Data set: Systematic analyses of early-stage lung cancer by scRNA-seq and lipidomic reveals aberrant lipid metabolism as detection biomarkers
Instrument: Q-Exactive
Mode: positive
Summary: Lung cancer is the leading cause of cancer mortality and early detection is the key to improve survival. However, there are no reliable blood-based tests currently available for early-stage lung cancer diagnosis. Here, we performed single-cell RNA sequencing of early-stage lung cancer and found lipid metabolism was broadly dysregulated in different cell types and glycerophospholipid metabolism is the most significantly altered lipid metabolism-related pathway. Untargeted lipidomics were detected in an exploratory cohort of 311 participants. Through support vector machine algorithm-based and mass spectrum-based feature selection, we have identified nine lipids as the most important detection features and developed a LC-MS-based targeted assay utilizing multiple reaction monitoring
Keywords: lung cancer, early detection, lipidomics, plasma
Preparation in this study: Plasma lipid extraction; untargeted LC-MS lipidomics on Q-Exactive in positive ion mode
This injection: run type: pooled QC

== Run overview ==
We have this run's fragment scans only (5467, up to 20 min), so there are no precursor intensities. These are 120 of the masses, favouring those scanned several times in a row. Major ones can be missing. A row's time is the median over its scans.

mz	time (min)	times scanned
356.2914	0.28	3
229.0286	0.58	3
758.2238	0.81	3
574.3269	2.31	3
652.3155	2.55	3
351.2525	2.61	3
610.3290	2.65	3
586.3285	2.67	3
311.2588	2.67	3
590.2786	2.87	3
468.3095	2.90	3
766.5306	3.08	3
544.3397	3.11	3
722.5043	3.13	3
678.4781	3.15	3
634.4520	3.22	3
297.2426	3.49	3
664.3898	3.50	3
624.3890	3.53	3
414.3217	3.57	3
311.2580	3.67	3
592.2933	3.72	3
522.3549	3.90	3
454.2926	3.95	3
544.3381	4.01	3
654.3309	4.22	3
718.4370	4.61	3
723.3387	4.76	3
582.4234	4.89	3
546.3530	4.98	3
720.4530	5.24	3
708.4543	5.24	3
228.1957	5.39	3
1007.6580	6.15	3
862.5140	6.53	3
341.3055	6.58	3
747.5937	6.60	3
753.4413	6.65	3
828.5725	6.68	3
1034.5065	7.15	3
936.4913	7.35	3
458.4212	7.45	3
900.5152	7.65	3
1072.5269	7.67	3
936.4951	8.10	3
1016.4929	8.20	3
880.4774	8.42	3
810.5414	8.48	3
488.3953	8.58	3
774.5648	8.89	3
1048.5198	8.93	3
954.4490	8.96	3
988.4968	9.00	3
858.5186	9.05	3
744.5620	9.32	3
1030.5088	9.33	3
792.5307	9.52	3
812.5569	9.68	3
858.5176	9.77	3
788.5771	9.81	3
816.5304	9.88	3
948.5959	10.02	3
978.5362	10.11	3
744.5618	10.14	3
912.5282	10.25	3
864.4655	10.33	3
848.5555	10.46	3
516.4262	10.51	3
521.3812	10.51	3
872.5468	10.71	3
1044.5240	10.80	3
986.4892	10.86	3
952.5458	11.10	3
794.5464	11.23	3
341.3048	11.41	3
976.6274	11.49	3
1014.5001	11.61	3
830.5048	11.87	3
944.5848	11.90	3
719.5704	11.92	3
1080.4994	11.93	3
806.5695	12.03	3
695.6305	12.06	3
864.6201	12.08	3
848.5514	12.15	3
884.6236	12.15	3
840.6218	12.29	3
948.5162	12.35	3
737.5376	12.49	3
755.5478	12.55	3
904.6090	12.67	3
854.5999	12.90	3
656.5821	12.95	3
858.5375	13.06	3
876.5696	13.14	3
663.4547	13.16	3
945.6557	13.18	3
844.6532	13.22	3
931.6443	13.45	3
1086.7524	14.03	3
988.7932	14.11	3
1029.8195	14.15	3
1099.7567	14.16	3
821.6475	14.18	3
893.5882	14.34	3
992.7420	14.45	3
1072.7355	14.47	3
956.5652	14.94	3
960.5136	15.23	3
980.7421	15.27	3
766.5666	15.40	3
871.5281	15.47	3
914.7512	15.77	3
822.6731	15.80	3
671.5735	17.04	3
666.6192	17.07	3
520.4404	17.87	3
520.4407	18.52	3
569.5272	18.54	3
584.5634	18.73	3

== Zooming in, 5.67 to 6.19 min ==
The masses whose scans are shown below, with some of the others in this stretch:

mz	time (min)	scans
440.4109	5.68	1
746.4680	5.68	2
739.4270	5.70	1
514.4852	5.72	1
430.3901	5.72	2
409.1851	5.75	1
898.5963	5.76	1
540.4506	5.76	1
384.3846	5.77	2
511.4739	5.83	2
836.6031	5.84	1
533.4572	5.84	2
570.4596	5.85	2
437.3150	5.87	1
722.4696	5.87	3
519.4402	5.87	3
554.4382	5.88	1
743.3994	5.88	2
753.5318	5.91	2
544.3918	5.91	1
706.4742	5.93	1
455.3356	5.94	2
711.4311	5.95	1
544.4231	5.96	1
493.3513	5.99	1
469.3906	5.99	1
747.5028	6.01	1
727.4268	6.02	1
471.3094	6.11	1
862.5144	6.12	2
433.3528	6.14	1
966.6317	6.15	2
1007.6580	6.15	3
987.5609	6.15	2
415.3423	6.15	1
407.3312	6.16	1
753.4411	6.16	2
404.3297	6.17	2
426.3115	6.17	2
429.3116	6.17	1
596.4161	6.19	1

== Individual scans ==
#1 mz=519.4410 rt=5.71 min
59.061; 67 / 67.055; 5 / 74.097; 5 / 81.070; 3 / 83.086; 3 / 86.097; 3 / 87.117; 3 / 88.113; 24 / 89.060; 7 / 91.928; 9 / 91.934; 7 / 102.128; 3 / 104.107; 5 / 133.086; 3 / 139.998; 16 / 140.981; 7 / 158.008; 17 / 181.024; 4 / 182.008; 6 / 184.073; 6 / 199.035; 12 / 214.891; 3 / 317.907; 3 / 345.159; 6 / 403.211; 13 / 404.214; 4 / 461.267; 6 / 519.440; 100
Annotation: Best ion formula, uncertain: C31H60NaO4+. Another ion of the same compound would help confirm this. Much of the strong signal is not assigned to this ion.

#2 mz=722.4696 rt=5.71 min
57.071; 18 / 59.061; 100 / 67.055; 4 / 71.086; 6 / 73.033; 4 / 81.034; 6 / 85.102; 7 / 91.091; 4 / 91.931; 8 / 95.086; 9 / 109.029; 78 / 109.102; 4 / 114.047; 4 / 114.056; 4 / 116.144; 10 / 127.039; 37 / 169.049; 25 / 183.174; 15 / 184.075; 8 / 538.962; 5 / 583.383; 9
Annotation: Likely formula C36H64O13 ([M+NH4]+, ion C36H68NO13+). Estimated probability 0.93.
Annotated peaks: m/z 57.071 C4H9+; m/z 71.086 C5H11+; m/z 81.034 C5H5O+; m/z 85.102 C6H13+; m/z 95.086 C7H11+; m/z 109.029 C6H5O2+; m/z 109.102 C8H13+; m/z 127.039 C6H7O3+; m/z 169.049 C8H9O4+; m/z 183.174 C12H23O+

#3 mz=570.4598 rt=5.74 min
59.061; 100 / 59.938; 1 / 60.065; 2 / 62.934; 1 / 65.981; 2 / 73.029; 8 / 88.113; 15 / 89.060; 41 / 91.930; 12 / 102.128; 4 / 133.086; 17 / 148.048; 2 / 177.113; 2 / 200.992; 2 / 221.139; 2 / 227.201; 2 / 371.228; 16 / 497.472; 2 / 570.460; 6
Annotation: By mass alone: 89.060 C4H9O2+, 88.113 C5H14N+, 73.029 C3H5O2+, 59.061 C2H7N2+. Possible markers: 89.060 (polyethylene glycol unit). No formula scored well. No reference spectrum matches.

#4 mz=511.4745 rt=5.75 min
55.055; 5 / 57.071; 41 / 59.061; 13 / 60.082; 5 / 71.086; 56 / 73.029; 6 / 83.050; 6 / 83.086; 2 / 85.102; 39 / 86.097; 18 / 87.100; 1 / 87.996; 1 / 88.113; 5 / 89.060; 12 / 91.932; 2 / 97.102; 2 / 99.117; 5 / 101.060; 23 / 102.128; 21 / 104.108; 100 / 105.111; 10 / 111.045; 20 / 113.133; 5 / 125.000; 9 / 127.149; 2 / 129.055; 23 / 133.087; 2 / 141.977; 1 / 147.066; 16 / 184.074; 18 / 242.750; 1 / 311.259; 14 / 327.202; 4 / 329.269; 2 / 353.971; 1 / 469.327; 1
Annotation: By mass alone: 104.108 C5H14NO+, 102.128 C6H16N+, 89.060 C4H9O2+, 86.097 C5H12N+, 85.102 C6H13+, 73.029 C3H5O2+, 71.086 C5H11+, 59.061 C2H7N2+, 57.071 C4H9+. Possible markers: 104.108 (choline). No formula scored well. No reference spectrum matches.

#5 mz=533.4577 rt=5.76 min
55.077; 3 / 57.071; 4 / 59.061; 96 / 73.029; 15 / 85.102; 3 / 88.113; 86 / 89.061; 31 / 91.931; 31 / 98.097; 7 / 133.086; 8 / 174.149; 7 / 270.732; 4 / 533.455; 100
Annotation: Best ion formula, uncertain: C32H62NaO4+. Another ion of the same compound would help confirm this. Much of the strong signal is not assigned to this ion.

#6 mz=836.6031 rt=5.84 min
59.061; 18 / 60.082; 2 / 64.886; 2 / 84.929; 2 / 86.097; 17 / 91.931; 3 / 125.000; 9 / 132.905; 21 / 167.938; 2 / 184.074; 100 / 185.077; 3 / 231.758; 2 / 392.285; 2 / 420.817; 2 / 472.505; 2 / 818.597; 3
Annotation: By mass alone: 86.097 C5H12N+, 59.061 C2H7N2+. No formula scored well. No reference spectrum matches.

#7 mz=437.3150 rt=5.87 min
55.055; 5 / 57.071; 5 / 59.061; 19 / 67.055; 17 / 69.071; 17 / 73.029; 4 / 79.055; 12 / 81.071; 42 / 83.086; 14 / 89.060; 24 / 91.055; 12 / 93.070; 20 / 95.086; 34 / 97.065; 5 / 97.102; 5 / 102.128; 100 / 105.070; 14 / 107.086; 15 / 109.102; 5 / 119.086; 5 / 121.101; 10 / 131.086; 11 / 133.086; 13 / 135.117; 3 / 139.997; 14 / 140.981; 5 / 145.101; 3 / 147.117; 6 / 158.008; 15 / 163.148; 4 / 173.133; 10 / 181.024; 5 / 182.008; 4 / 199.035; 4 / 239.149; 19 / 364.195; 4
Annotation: By mass alone: 147.117 C11H15+, 131.086 C10H11+, 121.101 C9H13+, 119.086 C9H11+, 109.102 C8H13+, 107.086 C8H11+, 105.070 C8H9+, 102.128 C6H16N+, 95.086 C7H11+, 93.070 C7H9+, 91.055 C7H7+, 89.060 C4H9O2+, 83.086 C6H11+, 81.071 C6H9+, 79.055 C6H7+, 69.071 C5H9+, 67.055 C5H7+, 59.061 C2H7N2+, 57.071 C4H9+, 55.055 C4H7+. Possible markers: 89.060 (polyethylene glycol unit). No formula scored well. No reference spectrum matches.

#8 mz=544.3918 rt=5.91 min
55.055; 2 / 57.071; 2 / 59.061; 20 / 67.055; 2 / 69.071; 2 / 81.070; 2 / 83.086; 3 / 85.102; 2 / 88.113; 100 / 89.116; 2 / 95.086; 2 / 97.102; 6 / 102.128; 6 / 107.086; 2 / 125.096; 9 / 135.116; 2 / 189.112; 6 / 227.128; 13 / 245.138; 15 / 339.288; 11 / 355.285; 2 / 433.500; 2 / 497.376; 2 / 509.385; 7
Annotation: By mass alone: 102.128 C6H16N+, 97.102 C7H13+, 88.113 C5H14N+, 59.061 C2H7N2+. No formula scored well. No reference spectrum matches.

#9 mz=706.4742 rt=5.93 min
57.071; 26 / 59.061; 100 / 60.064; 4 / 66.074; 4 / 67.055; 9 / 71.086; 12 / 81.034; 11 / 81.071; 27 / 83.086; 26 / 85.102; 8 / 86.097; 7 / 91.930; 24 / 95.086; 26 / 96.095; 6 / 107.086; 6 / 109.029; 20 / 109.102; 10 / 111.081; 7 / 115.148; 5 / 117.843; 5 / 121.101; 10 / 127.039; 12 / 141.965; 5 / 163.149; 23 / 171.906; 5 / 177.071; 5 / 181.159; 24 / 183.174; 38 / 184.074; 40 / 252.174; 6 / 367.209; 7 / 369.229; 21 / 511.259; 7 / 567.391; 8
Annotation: By mass alone: 163.149 C12H19+, 115.148 C8H19+, 109.102 C8H13+, 107.086 C8H11+, 95.086 C7H11+, 86.097 C5H12N+, 85.102 C6H13+, 83.086 C6H11+, 81.071 C6H9+, 71.086 C5H11+, 67.055 C5H7+, 59.061 C2H7N2+, 57.071 C4H9+. No formula scored well. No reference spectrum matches.

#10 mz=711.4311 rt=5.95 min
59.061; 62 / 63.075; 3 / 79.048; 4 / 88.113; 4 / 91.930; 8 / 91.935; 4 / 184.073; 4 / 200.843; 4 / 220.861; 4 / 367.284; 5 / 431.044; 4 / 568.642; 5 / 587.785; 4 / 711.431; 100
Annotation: By mass alone: 88.113 C5H14N+, 59.061 C2H7N2+. No formula scored well. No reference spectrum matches.

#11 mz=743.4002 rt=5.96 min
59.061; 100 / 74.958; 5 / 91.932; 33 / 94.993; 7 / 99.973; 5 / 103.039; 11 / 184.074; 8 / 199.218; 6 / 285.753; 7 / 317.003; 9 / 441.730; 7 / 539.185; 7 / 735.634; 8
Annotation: This mass peaks at the same time as that of scan 2, and the two masses fit one molecule, C36H64O13, as [M+NH4]+ there and [M+K]+ here. The ion is then C36H64KO13+.

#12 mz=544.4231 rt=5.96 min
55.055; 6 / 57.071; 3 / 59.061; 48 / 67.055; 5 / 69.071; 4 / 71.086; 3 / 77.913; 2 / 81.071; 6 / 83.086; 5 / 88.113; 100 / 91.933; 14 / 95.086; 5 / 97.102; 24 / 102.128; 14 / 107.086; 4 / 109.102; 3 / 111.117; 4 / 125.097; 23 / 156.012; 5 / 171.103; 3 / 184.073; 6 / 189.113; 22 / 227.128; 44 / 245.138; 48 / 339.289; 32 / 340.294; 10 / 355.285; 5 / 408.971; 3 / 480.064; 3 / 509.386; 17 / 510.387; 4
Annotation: Losses from the precursor: H2O + NH3 to 509.386. By mass alone: 102.128 C6H16N+, 97.102 C7H13+, 95.086 C7H11+, 88.113 C5H14N+, 83.086 C6H11+, 81.071 C6H9+, 67.055 C5H7+, 59.061 C2H7N2+, 55.055 C4H7+. No formula scored well. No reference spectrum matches.

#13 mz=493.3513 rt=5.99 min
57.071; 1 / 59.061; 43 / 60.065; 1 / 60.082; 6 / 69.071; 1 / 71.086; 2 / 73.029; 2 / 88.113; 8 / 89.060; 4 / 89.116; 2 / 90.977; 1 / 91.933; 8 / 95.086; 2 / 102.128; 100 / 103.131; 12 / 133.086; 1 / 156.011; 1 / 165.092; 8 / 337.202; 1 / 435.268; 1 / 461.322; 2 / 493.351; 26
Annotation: The ion is C27H50NaO6+. Much of the strong signal is not assigned to this ion.

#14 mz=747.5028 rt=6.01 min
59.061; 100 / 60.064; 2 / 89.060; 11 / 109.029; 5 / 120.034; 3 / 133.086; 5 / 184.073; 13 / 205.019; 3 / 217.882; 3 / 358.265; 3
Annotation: By mass alone: 89.060 C4H9O2+, 59.061 C2H7N2+. No formula scored well. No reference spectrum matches.

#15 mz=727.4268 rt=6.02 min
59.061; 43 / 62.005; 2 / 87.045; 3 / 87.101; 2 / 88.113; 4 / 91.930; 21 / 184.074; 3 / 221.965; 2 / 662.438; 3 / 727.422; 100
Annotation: The ion is C36H64NaO13+. Another ion of the same compound would help confirm this.

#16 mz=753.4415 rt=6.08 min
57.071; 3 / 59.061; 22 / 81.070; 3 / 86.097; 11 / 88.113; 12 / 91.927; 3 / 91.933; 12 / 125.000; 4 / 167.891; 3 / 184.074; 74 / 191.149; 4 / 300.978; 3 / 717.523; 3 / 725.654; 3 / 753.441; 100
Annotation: By mass alone: 88.113 C5H14N+, 86.097 C5H12N+, 59.061 C2H7N2+. No formula scored well. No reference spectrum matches.

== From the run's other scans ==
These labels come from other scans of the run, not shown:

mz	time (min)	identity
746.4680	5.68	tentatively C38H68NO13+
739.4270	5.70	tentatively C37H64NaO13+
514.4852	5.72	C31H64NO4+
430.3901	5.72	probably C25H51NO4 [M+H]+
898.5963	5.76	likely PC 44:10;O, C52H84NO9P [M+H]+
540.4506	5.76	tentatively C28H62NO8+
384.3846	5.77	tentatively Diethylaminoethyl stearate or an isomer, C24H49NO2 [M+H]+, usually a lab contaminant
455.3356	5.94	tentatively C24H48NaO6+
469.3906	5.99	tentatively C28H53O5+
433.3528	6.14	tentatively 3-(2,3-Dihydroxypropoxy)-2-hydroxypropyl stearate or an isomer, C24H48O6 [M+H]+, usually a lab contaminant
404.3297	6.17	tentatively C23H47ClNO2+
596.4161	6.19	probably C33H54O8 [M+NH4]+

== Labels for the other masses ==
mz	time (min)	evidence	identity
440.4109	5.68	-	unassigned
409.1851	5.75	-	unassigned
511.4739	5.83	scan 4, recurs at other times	unassigned (perhaps background, or a peak's tail)
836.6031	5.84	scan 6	unassigned
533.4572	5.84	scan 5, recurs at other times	tentatively C32H62NaO4+ (the spectrum may be mixed) (perhaps background, or a peak's tail)
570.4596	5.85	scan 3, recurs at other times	unassigned (perhaps background, or a peak's tail)
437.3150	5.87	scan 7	unassigned
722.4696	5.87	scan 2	probably C36H64O13 [M+NH4]+
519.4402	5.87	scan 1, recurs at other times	tentatively C31H60NaO4+ (the spectrum may be mixed) (perhaps background, or a peak's tail)
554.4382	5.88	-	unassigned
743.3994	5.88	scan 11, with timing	probably [M+K]+ of the molecule that gives 722.4696 (C36H64O13)
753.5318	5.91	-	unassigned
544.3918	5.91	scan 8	unassigned
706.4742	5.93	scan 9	unassigned
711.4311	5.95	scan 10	unassigned
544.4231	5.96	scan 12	unassigned
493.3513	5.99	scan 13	probably C27H50NaO6+ (the spectrum may be mixed)
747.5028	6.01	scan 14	unassigned
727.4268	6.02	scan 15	probably C36H64NaO13+
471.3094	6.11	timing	probably [M+K]+ of the molecule that gives 433.3528 (C24H48O6), usually a lab contaminant
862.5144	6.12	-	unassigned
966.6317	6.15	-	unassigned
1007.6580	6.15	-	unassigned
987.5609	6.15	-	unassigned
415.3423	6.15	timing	probably [M+H-H2O]+ of the molecule that gives 433.3528 (C24H48O6), usually a lab contaminant
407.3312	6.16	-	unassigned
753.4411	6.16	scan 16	unassigned
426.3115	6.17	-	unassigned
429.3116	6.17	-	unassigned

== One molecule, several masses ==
- At 5.87 min, 2 masses probably come from one molecule, C36H64O13: 722.4696 [M+NH4]+ and 743.3994 [M+K]+.
- At 6.14 min, 3 masses probably come from one molecule, tentatively 3-(2,3-Dihydroxypropoxy)-2-hydroxypropyl stearate or an isomer (C24H48O6), usually a lab contaminant: 433.3528 [M+H]+, 471.3094 [M+K]+ and 415.3423 [M+H-H2O]+.